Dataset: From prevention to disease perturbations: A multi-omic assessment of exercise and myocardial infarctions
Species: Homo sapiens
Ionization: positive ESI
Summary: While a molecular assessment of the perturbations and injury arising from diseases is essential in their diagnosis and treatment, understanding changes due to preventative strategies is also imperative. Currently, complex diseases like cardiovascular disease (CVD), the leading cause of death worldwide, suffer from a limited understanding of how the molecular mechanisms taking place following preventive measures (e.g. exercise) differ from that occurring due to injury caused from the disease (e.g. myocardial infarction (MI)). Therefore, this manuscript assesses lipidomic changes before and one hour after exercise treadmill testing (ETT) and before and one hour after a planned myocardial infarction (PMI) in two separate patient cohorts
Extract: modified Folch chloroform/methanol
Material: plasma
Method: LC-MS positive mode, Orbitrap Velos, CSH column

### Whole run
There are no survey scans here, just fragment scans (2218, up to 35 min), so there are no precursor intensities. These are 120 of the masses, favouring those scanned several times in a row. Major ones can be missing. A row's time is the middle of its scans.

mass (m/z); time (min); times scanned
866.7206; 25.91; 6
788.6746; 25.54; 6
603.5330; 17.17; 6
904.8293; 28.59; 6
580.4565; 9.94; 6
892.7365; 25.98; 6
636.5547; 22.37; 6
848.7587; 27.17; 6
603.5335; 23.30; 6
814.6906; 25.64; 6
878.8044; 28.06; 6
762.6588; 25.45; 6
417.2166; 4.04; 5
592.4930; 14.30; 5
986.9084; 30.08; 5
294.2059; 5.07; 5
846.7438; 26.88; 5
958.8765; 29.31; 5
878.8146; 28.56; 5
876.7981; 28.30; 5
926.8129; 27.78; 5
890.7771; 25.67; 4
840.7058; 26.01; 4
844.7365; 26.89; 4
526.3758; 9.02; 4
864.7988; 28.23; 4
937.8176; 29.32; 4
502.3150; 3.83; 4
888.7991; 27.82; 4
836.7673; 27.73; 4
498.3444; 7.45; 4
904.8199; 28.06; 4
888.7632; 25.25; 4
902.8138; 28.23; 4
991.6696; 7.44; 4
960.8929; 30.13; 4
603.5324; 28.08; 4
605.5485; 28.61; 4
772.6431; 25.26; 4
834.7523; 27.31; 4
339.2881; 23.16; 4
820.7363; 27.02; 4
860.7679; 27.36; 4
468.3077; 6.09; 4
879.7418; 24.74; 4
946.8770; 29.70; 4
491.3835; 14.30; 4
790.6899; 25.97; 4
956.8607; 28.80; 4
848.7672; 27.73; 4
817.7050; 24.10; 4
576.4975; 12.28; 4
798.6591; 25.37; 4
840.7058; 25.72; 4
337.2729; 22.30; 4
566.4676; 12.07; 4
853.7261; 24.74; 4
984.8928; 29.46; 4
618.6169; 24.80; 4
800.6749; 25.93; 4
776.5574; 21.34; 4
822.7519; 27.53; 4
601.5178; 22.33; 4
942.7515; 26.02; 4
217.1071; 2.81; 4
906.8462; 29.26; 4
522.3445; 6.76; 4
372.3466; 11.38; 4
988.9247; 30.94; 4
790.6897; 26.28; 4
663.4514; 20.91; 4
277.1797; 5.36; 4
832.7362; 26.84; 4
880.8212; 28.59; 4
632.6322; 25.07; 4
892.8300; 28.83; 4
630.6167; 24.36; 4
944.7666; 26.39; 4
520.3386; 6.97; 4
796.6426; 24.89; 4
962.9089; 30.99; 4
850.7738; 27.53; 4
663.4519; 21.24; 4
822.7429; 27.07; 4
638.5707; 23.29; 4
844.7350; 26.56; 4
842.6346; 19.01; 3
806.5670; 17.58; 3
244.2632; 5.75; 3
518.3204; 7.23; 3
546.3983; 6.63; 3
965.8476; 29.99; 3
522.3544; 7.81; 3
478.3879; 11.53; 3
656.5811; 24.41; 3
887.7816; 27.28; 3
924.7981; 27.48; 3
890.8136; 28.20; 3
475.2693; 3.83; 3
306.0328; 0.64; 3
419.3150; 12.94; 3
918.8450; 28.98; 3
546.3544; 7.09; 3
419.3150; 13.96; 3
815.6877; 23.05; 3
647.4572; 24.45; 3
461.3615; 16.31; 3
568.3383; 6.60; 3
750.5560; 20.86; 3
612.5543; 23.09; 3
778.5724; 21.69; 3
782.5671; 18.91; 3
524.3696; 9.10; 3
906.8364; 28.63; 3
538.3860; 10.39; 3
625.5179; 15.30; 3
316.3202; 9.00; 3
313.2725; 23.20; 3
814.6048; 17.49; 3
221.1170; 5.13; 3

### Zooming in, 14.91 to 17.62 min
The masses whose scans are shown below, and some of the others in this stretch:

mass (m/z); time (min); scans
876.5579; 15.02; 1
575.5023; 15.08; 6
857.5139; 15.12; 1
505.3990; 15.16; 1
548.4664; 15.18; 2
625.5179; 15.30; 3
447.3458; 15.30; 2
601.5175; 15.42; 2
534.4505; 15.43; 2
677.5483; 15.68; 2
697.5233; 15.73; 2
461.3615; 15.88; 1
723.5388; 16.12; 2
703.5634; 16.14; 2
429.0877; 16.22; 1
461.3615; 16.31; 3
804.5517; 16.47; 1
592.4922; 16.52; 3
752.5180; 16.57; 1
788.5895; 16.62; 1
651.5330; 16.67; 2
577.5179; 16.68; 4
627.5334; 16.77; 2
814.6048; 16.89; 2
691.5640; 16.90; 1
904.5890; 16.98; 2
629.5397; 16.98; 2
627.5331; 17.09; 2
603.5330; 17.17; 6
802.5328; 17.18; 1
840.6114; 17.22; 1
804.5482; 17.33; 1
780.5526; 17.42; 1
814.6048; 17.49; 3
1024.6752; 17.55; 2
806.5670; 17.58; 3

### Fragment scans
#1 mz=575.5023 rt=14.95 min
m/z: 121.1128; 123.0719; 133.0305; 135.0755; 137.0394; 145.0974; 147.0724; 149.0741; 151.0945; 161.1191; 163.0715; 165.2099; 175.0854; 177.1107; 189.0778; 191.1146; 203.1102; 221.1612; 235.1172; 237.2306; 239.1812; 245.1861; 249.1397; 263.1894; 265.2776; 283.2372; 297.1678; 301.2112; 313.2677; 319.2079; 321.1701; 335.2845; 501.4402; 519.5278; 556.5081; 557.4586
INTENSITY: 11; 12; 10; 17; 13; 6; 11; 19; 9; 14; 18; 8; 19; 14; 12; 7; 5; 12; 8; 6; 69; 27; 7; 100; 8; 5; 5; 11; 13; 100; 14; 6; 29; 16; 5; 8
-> Best ion formula, uncertain: C37H67O4+. This scan alone may not settle the call. Some main peaks are unassigned, so the spectrum may be mixed.

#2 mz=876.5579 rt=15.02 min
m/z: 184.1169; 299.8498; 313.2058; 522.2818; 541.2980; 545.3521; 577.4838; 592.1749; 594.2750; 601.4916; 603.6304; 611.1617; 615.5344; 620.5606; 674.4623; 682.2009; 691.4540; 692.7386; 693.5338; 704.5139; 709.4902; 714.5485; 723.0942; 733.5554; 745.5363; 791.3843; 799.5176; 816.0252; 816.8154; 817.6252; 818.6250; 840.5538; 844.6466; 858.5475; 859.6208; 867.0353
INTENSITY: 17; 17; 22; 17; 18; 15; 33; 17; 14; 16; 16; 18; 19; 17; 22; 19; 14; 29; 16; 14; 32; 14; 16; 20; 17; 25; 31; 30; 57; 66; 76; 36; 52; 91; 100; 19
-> Best ion formula, uncertain: C45H83NO13P+. This ion alone may not settle the call.

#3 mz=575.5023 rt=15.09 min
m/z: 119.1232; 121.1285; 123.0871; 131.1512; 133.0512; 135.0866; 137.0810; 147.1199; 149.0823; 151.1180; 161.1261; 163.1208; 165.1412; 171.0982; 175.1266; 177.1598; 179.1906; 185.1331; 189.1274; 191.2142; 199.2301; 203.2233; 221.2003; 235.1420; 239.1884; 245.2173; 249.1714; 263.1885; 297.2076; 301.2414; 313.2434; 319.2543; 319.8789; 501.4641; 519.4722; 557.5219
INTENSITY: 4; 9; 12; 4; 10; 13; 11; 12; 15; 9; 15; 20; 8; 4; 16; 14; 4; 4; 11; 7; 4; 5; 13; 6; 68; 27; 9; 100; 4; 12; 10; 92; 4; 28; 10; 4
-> Composition C37H67O4+; not identified further. This scan alone may not settle the call. Some main peaks are unassigned, so the spectrum may be mixed.

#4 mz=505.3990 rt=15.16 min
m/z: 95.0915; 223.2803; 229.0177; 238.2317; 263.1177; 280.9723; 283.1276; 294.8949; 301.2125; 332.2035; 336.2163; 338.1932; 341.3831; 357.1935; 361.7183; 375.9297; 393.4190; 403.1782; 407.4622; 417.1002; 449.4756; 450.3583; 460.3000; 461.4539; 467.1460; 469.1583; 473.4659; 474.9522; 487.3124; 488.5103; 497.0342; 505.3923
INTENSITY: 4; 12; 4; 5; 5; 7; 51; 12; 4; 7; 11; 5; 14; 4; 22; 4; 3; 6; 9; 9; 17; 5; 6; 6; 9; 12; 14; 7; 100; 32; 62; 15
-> Reads as siloxane background ion. This scan alone may not settle the call.

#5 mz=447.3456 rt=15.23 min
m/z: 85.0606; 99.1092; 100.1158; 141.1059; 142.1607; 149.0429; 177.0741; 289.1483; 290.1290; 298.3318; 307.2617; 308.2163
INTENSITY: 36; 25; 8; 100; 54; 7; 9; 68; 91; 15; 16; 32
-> Best ion formula, uncertain: C28H47O4+. This scan alone may not settle the call. Some main peaks are unassigned, so the spectrum may be mixed.

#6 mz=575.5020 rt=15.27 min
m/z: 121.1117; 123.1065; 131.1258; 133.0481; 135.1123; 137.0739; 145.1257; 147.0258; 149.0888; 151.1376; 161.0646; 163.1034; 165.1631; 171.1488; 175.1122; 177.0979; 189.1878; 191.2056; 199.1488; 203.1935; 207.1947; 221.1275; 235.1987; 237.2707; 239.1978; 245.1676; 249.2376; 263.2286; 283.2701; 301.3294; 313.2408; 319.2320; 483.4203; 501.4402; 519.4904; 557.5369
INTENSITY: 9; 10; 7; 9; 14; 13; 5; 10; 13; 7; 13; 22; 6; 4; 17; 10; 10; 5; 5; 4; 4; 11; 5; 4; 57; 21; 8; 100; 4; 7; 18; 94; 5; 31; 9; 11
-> Best ion formula, uncertain: C37H67O4+. This scan alone may not settle the call. Some main peaks are unassigned, so the spectrum may be mixed.

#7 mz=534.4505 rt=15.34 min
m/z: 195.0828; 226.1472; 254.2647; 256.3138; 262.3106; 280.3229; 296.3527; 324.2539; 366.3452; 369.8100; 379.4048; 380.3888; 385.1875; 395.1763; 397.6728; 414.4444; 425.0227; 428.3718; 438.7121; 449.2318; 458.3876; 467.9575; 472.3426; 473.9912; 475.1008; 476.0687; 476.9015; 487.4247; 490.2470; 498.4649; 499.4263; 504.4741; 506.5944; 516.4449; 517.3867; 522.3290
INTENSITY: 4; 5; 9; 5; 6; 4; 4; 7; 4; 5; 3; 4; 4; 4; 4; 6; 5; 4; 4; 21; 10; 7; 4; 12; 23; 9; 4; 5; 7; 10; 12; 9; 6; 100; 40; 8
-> Best ion formula, uncertain: C33H60NO4+.

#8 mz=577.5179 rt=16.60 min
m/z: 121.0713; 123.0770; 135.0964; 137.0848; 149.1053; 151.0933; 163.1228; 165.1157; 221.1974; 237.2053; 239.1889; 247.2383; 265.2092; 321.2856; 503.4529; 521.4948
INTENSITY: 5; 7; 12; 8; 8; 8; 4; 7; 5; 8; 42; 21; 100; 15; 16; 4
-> Best ion formula, uncertain: C37H69O4+. This scan alone may not settle the call. Some main peaks are unassigned, so the spectrum may be mixed.

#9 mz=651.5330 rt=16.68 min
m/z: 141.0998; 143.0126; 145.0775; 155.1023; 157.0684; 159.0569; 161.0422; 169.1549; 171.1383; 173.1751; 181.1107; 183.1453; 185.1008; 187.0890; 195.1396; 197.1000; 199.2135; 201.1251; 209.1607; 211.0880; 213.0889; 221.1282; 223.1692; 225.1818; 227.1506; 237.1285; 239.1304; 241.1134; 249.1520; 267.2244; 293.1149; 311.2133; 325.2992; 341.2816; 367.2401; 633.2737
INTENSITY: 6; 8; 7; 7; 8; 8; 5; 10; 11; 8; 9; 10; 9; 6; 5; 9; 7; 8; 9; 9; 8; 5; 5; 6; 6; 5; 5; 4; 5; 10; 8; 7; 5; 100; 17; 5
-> Composition C43H71O4+; not identified further. This scan alone may not settle the call.

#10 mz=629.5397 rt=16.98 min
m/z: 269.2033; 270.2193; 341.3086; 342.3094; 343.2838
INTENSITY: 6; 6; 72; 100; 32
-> Best ion formula, uncertain: C41H71O4+. The selected precursor is its M+2 isotope peak.

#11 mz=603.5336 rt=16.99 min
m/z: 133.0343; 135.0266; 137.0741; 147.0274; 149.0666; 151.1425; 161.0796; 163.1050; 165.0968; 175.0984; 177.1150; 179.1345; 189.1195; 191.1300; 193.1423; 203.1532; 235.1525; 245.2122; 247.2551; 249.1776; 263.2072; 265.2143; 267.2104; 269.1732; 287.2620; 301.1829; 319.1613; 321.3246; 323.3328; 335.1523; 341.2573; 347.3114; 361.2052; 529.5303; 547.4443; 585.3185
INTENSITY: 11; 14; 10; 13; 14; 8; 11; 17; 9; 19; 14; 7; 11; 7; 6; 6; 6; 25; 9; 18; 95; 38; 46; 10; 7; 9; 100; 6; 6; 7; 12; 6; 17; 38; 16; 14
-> Composition C39H71O4+; not identified further. This scan alone may not settle the call. Some main peaks are unassigned, so the spectrum may be mixed.

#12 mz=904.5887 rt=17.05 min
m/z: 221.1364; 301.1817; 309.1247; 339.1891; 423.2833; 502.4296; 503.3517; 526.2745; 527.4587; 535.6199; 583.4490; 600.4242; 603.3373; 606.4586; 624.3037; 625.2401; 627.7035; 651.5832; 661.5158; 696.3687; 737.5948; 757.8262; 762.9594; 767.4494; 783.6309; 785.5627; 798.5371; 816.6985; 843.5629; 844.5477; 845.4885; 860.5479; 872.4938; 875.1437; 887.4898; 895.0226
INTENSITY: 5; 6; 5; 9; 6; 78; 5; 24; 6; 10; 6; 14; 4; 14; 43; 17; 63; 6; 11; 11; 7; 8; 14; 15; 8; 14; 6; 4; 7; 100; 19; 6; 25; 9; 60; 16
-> Best ion formula, uncertain: C47H87NO13P+.

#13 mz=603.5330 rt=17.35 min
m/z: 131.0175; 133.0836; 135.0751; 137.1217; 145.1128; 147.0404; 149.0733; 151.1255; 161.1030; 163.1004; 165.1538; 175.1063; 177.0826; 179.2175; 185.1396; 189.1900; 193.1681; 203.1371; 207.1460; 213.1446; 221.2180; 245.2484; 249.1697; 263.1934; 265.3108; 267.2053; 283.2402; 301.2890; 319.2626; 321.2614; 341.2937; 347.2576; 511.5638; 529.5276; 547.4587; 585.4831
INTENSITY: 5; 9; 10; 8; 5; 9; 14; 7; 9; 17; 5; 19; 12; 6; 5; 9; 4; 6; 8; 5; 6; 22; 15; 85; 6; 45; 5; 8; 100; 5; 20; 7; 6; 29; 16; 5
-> Best ion formula, uncertain: C39H71O4+.

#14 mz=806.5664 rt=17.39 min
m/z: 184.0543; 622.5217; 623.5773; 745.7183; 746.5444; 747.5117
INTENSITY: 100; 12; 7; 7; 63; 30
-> Best ion formula, uncertain: C46H81NO8P+. Some main peaks are unassigned, so the spectrum may be mixed.

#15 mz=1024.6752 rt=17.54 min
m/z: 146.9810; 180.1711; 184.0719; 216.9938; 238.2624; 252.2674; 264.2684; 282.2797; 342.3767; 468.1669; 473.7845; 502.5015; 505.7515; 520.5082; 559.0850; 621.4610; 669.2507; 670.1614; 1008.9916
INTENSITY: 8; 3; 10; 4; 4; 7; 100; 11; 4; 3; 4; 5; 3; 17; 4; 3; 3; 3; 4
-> Best ion formula, uncertain: C52H98NO18+. This scan alone may not settle the call.
Fragment ions:
264.2684 C18H34N+
282.2797 C18H36NO+
Ranked candidates for C52H97NO18 [M+H]+:
CCCCCCCCCCCCCC=CC(O)C(COC1OC(CO)C(OC2OC(CO)C(OC3OC(CO)C(O)C(O)C3O)C(O)C2O)C(O)C1O)NC(=O)CCCCCCCCCCCCCCC: 0.08
iGb3Cer d18:0/16:1, CCCCCCC=CCCCCCCCC(=O)NC(COC1OC(CO)C(OC2OC(CO)C(O)C(OC3OC(CO)C(O)C(O)C3O)C2O)C(O)C1O)C(O)CCCCCCCCCCCCCCC: 0.03
none of these: 0.89

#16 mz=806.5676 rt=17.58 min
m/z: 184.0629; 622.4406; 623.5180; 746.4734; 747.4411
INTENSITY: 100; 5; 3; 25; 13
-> Best ion formula, uncertain: C46H81NO8P+. This scan alone may not settle the call. Some main peaks are unassigned, so the spectrum may be mixed.

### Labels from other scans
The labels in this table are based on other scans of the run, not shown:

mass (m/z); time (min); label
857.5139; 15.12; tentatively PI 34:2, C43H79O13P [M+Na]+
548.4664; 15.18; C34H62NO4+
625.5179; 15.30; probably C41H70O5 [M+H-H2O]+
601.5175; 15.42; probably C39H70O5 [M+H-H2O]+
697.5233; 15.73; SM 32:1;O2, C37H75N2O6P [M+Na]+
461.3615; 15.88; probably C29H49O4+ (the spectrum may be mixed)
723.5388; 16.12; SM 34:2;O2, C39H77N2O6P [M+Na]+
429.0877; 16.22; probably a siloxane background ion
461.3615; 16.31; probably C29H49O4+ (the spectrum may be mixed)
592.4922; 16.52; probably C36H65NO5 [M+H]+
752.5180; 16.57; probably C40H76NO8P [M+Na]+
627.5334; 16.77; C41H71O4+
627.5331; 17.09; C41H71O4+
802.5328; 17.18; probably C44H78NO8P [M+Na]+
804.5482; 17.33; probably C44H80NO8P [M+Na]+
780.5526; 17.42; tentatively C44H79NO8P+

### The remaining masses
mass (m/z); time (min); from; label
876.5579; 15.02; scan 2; tentatively C45H83NO13P+
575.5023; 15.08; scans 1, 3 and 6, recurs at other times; tentatively C37H67O4+ (the spectrum may be mixed) (perhaps background, or a peak's tail)
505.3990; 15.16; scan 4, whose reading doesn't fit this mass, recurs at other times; unassigned (perhaps background, or a peak's tail)
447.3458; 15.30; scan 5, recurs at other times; tentatively C28H47O4+ (the spectrum may be mixed) (perhaps background, or a peak's tail)
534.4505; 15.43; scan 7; tentatively C33H60NO4+
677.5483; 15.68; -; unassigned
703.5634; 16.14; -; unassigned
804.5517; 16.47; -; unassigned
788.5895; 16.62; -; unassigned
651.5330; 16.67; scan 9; probably C43H71O4+
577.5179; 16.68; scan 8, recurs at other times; tentatively C37H69O4+ (the spectrum may be mixed) (perhaps background, or a peak's tail)
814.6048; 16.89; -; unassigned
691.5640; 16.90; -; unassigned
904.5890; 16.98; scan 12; tentatively C47H87NO13P+
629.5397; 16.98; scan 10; perhaps an isotope peak of C41H71O4+
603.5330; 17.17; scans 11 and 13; probably C39H71O4+ (the spectrum may be mixed)
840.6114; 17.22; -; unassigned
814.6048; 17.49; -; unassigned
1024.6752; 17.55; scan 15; tentatively C52H98NO18+
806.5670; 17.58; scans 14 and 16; tentatively C46H81NO8P+ (the spectrum may be mixed)